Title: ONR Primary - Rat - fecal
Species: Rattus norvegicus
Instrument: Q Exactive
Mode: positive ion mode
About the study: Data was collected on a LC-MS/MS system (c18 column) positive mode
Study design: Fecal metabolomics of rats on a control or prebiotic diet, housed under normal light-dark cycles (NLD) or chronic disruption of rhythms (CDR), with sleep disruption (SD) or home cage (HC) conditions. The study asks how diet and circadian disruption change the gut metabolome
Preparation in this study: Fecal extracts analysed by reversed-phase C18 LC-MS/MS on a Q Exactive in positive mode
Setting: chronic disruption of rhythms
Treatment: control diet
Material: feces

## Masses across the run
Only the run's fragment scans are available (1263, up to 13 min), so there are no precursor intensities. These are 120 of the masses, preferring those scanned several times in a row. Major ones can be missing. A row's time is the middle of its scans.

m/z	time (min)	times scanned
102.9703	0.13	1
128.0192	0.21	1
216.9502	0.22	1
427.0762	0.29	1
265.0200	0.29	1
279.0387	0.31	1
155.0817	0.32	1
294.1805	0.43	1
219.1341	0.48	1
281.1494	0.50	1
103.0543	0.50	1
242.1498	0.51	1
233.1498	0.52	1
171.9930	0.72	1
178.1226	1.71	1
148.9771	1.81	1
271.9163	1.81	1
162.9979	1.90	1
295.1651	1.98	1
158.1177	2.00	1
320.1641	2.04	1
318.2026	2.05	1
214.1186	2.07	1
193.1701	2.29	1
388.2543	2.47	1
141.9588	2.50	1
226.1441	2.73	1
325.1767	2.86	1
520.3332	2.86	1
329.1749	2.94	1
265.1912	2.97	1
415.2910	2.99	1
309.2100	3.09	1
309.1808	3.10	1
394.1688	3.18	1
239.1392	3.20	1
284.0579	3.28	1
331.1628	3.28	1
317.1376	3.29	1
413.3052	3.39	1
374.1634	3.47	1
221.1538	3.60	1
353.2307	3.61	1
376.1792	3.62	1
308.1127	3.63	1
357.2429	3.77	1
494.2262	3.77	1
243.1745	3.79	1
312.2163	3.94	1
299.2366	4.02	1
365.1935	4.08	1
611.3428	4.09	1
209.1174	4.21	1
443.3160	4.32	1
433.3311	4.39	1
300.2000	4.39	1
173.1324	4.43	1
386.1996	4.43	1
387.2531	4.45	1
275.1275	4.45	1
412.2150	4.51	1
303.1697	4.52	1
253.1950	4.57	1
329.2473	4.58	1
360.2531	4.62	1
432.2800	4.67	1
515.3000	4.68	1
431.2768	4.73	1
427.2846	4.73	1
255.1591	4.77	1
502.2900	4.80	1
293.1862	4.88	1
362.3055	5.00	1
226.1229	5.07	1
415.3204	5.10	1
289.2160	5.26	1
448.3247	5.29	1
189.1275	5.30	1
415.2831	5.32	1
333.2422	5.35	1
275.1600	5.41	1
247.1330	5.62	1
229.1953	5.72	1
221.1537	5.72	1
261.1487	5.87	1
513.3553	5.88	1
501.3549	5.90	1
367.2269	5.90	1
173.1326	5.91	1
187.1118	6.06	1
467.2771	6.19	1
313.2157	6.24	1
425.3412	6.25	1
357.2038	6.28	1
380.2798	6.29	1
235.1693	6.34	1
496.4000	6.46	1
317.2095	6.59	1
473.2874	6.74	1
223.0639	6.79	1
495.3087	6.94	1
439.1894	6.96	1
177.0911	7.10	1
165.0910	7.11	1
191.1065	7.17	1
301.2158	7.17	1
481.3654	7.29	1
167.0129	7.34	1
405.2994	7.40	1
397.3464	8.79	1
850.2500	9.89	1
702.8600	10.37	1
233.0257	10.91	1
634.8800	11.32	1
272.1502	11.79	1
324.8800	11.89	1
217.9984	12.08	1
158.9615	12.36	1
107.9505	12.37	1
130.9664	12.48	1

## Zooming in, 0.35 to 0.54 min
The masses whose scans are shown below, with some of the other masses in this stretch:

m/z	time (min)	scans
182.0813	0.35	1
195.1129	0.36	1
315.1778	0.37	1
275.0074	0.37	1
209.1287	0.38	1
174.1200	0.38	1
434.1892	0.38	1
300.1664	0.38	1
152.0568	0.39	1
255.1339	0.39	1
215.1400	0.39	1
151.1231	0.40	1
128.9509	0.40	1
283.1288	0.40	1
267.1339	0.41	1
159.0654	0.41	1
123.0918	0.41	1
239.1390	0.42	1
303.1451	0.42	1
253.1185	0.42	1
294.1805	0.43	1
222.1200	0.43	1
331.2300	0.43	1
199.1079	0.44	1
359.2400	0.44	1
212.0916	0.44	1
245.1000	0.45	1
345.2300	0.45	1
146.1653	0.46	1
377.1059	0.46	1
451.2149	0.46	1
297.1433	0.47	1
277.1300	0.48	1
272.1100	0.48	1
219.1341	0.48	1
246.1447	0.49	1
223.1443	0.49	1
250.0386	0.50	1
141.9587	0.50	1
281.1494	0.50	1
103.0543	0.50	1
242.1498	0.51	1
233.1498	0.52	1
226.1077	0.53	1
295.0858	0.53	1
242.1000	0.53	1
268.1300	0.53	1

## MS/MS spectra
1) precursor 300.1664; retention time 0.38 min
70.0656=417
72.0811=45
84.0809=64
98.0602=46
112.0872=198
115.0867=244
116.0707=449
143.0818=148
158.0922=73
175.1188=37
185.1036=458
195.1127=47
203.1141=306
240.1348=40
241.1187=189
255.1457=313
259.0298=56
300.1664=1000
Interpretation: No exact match. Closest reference: Prolylarginine, N=C(N)NCCCC(NC(=O)C1CCCN1)C(=O)O ([M+H]+ 272.1717), shifted by +27.9949 (+CO). Ion C12H22N5O4+, neutral C12H21N5O4. The link is tentative.
Fragment ions:
  m/z 70.0656 C4H8N+
  m/z 72.0811 C4H10N+
  m/z 84.0809 C5H10N+
  m/z 98.0602 C5H8NO+
  m/z 112.0872 C5H10N3+
  m/z 115.0867 C5H11N2O+
  m/z 116.0707 C5H10NO2+
  m/z 143.0818 C6H11N2O2+
  m/z 158.0922 C6H12N3O2+
  m/z 175.1188 C6H15N4O2+
  m/z 185.1036 C7H13N4O2+
  m/z 195.1127 C10H15N2O2+
  m/z 203.1141 C7H15N4O3+ loss of C5H7NO
  m/z 241.1187 C11H17N2O4+ loss of CH5N3
  m/z 255.1457 C11H19N4O3+ loss of CH3NO
  m/z 300.1664 C12H22N5O4+ precursor

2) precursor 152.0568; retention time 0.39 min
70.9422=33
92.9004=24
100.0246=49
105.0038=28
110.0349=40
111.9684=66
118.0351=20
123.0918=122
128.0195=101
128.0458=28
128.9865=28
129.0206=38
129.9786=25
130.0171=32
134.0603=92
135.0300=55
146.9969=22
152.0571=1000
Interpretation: Ion formula C5H6N5O+; adduct and structure open.

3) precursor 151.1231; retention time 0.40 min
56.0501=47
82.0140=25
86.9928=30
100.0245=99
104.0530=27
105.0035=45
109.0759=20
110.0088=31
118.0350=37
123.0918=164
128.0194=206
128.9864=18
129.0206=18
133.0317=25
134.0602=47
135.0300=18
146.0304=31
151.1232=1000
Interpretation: Ion formula C9H15N2+; adduct and structure open. A better scan would help confirm this.

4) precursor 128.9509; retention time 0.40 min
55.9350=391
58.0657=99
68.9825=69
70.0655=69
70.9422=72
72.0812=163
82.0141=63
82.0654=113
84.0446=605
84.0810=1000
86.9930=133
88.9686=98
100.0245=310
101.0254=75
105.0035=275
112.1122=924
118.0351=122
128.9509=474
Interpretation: Unassigned.

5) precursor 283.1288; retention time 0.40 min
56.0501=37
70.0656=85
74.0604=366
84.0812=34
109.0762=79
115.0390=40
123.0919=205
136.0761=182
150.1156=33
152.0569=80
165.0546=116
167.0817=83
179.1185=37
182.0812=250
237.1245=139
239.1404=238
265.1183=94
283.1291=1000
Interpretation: Likely Thr-Tyr, CC(O)C(N)C(=O)NC(Cc1ccc(O)cc1)C(=O)O or a close isomer (C13H18N2O5, [M+H]+). (p = 0.74). Class: Carboxylic acids and derivatives.
Fragment ions:
  m/z 56.0501 C3H6N+
  m/z 70.0656 C4H8N+
  m/z 74.0604 C3H8NO+
  m/z 84.0812 C5H10N+
  m/z 109.0762 C6H9N2+
  m/z 115.0390 C5H7O3+
  m/z 123.0919 C7H11N2+
  m/z 136.0761 C8H10NO+
  m/z 165.0546 C9H9O3+
  m/z 167.0817 C8H11N2O2+
  m/z 179.1185 C10H15N2O+
  m/z 182.0812 C9H12NO3+
  m/z 237.1245 C12H17N2O3+ loss of CH2O2
  m/z 239.1404 C12H19N2O3+ loss of CO2
  m/z 265.1183 C13H17N2O4+ loss of H2O
  m/z 283.1291 C13H19N2O5+ precursor

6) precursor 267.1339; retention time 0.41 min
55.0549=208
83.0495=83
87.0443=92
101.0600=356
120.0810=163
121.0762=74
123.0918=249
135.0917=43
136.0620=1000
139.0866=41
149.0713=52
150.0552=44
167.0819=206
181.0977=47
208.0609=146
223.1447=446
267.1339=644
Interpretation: Ion formula probably C13H19N2O4+. Another ion of the same compound would help confirm this. (p = 0.88).
Fragment ions:
  m/z 55.0549 C4H7+
  m/z 83.0495 C5H7O+
  m/z 87.0443 C4H7O2+
  m/z 101.0600 C5H9O2+
  m/z 120.0810 C8H10N+
  m/z 121.0762 C7H9N2+
  m/z 123.0918 C7H11N2+
  m/z 135.0917 C8H11N2+
  m/z 139.0866 C7H11N2O+
  m/z 149.0713 C8H9N2O+
  m/z 150.0552 C8H8NO2+
  m/z 167.0819 C8H11N2O2+
  m/z 181.0977 C9H13N2O2+ loss of C4H6O2
  m/z 208.0609 C10H10NO4+ loss of C3H9N
  m/z 223.1447 C12H19N2O2+ loss of CO2
  m/z 267.1339 C13H19N2O4+ precursor

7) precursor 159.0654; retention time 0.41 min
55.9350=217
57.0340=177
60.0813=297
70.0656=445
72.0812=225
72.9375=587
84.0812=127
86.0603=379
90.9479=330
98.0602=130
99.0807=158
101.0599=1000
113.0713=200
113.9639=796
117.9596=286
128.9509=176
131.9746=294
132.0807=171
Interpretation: Low-mass fragments fit 113.0713 C5H9N2O+, 101.0599 C5H9O2+, 99.0807 C6H11O+, 98.0602 C5H8NO+, 86.0603 C4H8NO+, 57.0340 C3H5O+.

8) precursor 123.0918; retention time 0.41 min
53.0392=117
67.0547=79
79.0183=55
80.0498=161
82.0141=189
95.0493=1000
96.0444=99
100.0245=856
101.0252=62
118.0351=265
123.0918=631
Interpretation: Ion formula probably C7H11N2+. A better scan would help confirm this.

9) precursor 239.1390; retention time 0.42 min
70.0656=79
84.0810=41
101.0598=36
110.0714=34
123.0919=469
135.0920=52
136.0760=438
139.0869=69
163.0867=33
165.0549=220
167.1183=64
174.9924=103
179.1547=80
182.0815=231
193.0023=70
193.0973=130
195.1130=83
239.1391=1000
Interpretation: Likely formula C12H18N2O3 ([M+H]+, ion C12H19N2O3+). (p = 0.83).
Chance of each structure for C12H18N2O3 [M+H]+:
  NCCCNC(Cc1ccc(O)cc1)C(=O)O: 38%
  not listed: 62%
Fragment ions:
  m/z 70.0656 C4H8N+
  m/z 84.0810 C5H10N+
  m/z 101.0598 C5H9O2+
  m/z 123.0919 C7H11N2+
  m/z 135.0920 C8H11N2+
  m/z 136.0760 C8H10NO+
  m/z 139.0869 C7H11N2O+
  m/z 163.0867 C9H11N2O+ loss of C3H8O2
  m/z 165.0549 C9H9O3+ loss of C3H10N2
  m/z 167.1183 C9H15N2O+ loss of C3H4O2
  m/z 182.0815 C9H12NO3+ loss of C3H7N
  m/z 193.0973 C10H13N2O2+ loss of C2H6O
  m/z 195.1130 C10H15N2O2+ loss of C2H4O
  m/z 239.1391 C12H19N2O3+ precursor

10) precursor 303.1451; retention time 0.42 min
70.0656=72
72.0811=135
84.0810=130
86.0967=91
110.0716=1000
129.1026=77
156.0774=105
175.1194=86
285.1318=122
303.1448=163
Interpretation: Likely formula C15H18N4O3 ([M+H]+, ion C15H19N4O3+). (p = 0.89).
Chance of each structure for C15H18N4O3 [M+H]+:
  Histidinyl-Phenylalanine, NC(Cc1cnc[nH]1)C(=O)NC(Cc1ccccc1)C(=O)O: 16%
  Phe-his, NC(Cc1ccccc1)C(=O)NC(Cc1cnc[nH]1)C(=O)O: 6%
  not listed: 78%
Fragment ions:
  m/z 70.0656 C4H8N+
  m/z 72.0811 C4H10N+
  m/z 84.0810 C5H10N+
  m/z 86.0967 C5H12N+
  m/z 110.0716 C5H8N3+
  m/z 129.1026 C6H13N2O+
  m/z 156.0774 C6H10N3O2+
  m/z 303.1448 C15H19N4O3+ precursor

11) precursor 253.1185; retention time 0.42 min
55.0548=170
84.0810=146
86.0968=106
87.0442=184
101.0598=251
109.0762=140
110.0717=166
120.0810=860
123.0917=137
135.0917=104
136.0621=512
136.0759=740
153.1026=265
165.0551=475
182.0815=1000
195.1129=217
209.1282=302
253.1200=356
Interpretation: Likely formula C12H16N2O4 ([M+H]+, ion C12H17N2O4+). (p = 0.89).
Fragment ions:
  m/z 55.0548 C4H7+
  m/z 84.0810 C5H10N+
  m/z 86.0968 C5H12N+
  m/z 87.0442 C4H7O2+
  m/z 101.0598 C5H9O2+
  m/z 109.0762 C6H9N2+
  m/z 120.0810 C8H10N+
  m/z 123.0917 C7H11N2+
  m/z 135.0917 C8H11N2+
  m/z 136.0759 C8H10NO+
  m/z 153.1026 C8H13N2O+
  m/z 165.0551 C9H9O3+ loss of C3H8N2O
  m/z 182.0815 C9H12NO3+ loss of C3H5NO
  m/z 195.1129 C10H15N2O2+ loss of C2H2O2
  m/z 209.1282 C11H17N2O2+ loss of CO2
  m/z 253.1200 C12H17N2O4+ precursor

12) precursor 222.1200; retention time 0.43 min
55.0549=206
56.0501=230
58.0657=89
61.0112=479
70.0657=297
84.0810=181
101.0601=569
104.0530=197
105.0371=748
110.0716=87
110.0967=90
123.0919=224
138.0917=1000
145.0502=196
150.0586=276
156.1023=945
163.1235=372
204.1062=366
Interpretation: Low-mass fragments fit 163.1235 C10H15N2+, 156.1023 C8H14NO2+, 138.0917 C8H12NO+, 123.0919 C7H11N2+, 110.0967 C7H12N+, 110.0716 C5H8N3+, 101.0601 C5H9O2+, 84.0810 C5H10N+, 70.0657 C4H8N+, 58.0657 C3H8N+, 56.0501 C3H6N+, 55.0549 C4H7+.

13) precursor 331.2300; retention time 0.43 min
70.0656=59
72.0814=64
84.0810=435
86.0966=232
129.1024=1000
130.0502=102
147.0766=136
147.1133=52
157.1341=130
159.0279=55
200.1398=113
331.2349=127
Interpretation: Low-mass fragments fit 130.0502 C5H8NO3+, 129.1024 C6H13N2O+, 86.0966 C5H12N+, 84.0810 C5H10N+, 72.0814 C4H10N+, 70.0656 C4H8N+.

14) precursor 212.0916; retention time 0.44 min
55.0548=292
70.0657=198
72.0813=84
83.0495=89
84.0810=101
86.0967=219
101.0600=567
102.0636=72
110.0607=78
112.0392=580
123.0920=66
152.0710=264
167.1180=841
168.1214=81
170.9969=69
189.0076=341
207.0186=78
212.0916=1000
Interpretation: Likely formula C10H13NO4 ([M+H]+, ion C10H14NO4+). (p = 0.81).
Fragment ions:
  m/z 55.0548 C4H7+
  m/z 70.0657 C4H8N+
  m/z 72.0813 C4H10N+
  m/z 83.0495 C5H7O+
  m/z 84.0810 C5H10N+
  m/z 101.0600 C5H9O2+
  m/z 110.0607 C6H8NO+
  m/z 112.0392 C5H6NO2+
  m/z 152.0710 C8H10NO2+ loss of C2H4O2
  m/z 212.0916 C10H14NO4+ precursor

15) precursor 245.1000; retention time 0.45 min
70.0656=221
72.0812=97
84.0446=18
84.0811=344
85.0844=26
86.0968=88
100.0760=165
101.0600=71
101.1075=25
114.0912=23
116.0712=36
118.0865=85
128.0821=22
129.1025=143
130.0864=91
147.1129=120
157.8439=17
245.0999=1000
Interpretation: Low-mass fragments fit 129.1025 C6H13N2O+, 128.0821 C5H10N3O+, 116.0712 C5H10NO2+, 101.0600 C5H9O2+, 100.0760 C5H10NO+, 86.0968 C5H12N+, 84.0811 C5H10N+, 84.0446 C4H6NO+, 72.0812 C4H10N+, 70.0656 C4H8N+.

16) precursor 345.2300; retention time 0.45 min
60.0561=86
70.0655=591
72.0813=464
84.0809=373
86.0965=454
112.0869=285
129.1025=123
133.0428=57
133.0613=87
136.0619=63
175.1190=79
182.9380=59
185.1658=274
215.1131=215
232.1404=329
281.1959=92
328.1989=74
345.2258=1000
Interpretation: Low-mass fragments fit 136.0619 C5H6N5+, 129.1025 C6H13N2O+, 112.0869 C5H10N3+, 86.0965 C5H12N+, 84.0809 C5H10N+, 72.0813 C4H10N+, 70.0655 C4H8N+.

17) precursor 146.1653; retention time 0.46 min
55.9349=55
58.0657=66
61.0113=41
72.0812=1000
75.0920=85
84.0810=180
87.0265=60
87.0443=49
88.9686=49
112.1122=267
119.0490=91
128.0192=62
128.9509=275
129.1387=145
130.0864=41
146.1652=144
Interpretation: Likely spermidine, NCCCCNCCCN (C7H19N3, [M+H]+). (p = 0.88). Class: Organonitrogen compounds.
Chance of each structure for C7H19N3 [M+H]+:
  spermidine, NCCCCNCCCN: 88%
  not listed: 12%
Fragment ions:
  m/z 58.0657 C3H8N+ loss of C4H12N2
  m/z 72.0812 C4H10N+ from *CCCCN
  m/z 75.0920 C3H11N2+ loss of C4H9N
  m/z 129.1387 C7H17N2+ loss of NH3
  m/z 146.1652 C7H20N3+ precursor

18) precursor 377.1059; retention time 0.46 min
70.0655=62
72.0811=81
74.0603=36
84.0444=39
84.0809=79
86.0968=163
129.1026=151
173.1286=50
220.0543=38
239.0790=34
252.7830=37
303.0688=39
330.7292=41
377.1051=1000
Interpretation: Low-mass fragments fit 129.1026 C6H13N2O+, 86.0968 C5H12N+, 84.0809 C5H10N+, 84.0444 C4H6NO+, 74.0603 C3H8NO+, 72.0811 C4H10N+, 70.0655 C4H8N+.

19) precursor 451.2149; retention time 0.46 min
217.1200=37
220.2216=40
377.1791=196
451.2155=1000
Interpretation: Ion formula probably C25H28FN4O3+. (p = 0.51)

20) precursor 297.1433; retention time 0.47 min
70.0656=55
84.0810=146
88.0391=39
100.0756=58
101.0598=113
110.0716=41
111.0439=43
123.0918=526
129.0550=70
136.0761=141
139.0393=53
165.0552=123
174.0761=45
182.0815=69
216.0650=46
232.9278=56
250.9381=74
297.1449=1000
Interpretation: Low-mass fragments fit 139.0393 C7H7O3+, 136.0761 C8H10NO+, 129.0550 C6H9O3+, 123.0918 C7H11N2+, 110.0716 C5H8N3+, 101.0598 C5H9O2+, 88.0391 C3H6NO2+, 84.0810 C5H10N+, 70.0656 C4H8N+. Candidate ion formulas, none certain: C14H21N2O5+ 0.10.

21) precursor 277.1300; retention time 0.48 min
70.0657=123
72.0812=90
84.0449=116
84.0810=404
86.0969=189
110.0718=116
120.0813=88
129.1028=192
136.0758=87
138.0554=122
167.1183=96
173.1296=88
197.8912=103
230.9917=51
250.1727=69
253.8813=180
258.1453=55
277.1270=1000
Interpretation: Low-mass fragments fit 167.1183 C9H15N2O+, 138.0554 C7H8NO2+, 136.0758 C8H10NO+, 129.1028 C6H13N2O+, 120.0813 C8H10N+, 86.0969 C5H12N+, 84.0810 C5H10N+, 84.0449 C4H6NO+, 72.0812 C4H10N+, 70.0657 C4H8N+. Candidate ion formulas, none certain: C13H17N4O3+ 0.25.

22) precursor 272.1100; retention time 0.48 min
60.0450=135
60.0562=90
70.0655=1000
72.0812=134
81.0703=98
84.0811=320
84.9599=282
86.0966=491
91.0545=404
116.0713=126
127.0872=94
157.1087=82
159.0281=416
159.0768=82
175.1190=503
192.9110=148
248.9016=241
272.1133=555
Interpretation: Low-mass fragments fit 116.0713 C5H10NO2+, 91.0545 C7H7+, 86.0966 C5H12N+, 84.0811 C5H10N+, 81.0703 C6H9+, 72.0812 C4H10N+, 70.0655 C4H8N+, 60.0450 C2H6NO+.

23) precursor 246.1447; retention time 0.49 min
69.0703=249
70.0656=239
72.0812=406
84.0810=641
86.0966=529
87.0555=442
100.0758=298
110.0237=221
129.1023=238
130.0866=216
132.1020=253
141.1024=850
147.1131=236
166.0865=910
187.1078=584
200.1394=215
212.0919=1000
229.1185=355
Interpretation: Likely formula C10H19N3O4 ([M+H]+, ion C10H20N3O4+). (p = 0.95).
Chance of each structure for C10H19N3O4 [M+H]+:
  Asparaginyl-Isoleucine, CCC(C)C(NC(=O)C(N)CC(N)=O)C(=O)O: 18%
  Asn-Leu, CC(C)CC(NC(=O)C(N)CC(N)=O)C(=O)O: 4%
  not listed: 78%
Fragment ions:
  m/z 69.0703 C5H9+
  m/z 70.0656 C4H8N+
  m/z 72.0812 C4H10N+
  m/z 84.0810 C5H10N+
  m/z 86.0966 C5H12N+
  m/z 87.0555 C3H7N2O+
  m/z 100.0758 C5H10NO+
  m/z 110.0237 C5H4NO2+
  m/z 129.1023 C6H13N2O+
  m/z 130.0866 C6H12NO2+
  m/z 132.1020 C6H14NO2+
  m/z 141.1024 C7H13N2O+
  m/z 147.1131 C6H15N2O2+ loss of C4H5NO2
  m/z 166.0865 C9H12NO2+
  m/z 187.1078 C8H15N2O3+ loss of C2H5NO
  m/z 200.1394 C9H18N3O2+ loss of CH2O2
  m/z 229.1185 C10H17N2O4+ loss of NH3

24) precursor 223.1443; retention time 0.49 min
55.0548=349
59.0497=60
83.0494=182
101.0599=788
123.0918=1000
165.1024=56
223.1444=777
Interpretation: Ion formula probably C12H19N2O2+. (p = 0.84).
Fragment ions:
  m/z 55.0548 C4H7+
  m/z 59.0497 C3H7O+
  m/z 83.0494 C5H7O+
  m/z 101.0599 C5H9O2+
  m/z 123.0918 C7H11N2+
  m/z 165.1024 C9H13N2O+ loss of C3H6O
  m/z 223.1444 C12H19N2O2+ precursor

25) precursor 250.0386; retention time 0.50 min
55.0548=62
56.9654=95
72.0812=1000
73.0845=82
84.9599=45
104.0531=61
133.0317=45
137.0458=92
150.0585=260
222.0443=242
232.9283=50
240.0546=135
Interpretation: Mass differences fit CO to 222.0443. Candidate ion formulas, none certain: C8H12NO6S+ 0.65. Top candidate: [M+H]+ of C8H11NO6S. Assuming C8H12NO6S+: assigned product ions: 222.0443 C7H12NO5S+, 150.0585 C5H12NO2S+, 133.0317 C5H9O2S+, 104.0531 C4H10NS+, 72.0812 C4H10N+, 55.0548 C4H7+.

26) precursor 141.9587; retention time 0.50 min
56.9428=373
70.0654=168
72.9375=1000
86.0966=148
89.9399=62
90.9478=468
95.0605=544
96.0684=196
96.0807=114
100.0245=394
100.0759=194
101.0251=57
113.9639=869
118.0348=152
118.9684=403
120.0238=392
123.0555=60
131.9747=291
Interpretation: Likely inorganic or metal-containing ion. (p = 0.80)

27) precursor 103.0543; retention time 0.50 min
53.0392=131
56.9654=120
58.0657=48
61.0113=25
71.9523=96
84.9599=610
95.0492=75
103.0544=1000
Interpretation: Ion formula C8H7+; adduct and structure open. A better scan would help confirm this.

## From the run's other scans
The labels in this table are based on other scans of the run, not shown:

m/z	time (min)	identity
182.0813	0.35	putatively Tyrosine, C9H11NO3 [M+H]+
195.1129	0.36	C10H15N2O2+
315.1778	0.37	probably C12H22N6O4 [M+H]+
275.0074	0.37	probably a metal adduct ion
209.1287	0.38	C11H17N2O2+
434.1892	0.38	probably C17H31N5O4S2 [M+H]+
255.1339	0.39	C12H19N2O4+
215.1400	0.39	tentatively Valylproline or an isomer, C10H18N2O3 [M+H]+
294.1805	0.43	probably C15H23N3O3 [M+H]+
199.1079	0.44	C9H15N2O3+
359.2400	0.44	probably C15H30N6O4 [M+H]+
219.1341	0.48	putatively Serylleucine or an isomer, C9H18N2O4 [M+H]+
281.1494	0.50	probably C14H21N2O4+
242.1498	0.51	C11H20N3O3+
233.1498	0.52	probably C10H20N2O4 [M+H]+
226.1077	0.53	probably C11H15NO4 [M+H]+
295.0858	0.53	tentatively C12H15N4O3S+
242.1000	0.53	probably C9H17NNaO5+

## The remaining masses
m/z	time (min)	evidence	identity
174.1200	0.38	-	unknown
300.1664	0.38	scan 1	probably C12H21N5O4 [M+H]+
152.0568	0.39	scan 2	probably C5H6N5O+
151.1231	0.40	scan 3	probably C9H15N2+
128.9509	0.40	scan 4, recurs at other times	unknown (perhaps background, or a peak's tail)
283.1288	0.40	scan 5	likely Thr-Tyr or an isomer, C13H18N2O5 [M+H]+
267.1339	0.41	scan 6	tentatively C13H19N2O4+
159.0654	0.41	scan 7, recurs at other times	unknown (perhaps background, or a peak's tail)
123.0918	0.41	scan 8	tentatively C7H11N2+
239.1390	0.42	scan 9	probably C12H18N2O3 [M+H]+
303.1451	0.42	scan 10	probably C15H18N4O3 [M+H]+
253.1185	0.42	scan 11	probably C12H16N2O4 [M+H]+
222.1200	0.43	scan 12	unknown
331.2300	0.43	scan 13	unknown
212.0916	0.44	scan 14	probably C10H13NO4 [M+H]+
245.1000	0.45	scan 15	unknown
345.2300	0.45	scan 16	unknown
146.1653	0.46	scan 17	likely spermidine, C7H19N3 [M+H]+
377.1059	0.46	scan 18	unknown
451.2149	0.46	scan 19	tentatively C25H28FN4O3+
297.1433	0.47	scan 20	unknown
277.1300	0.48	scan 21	unknown
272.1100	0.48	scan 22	unknown
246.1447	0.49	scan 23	probably C10H19N3O4 [M+H]+
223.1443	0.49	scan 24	tentatively C12H19N2O2+
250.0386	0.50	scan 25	unknown
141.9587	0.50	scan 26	probably an inorganic or metal-containing ion
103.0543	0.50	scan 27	probably C8H7+
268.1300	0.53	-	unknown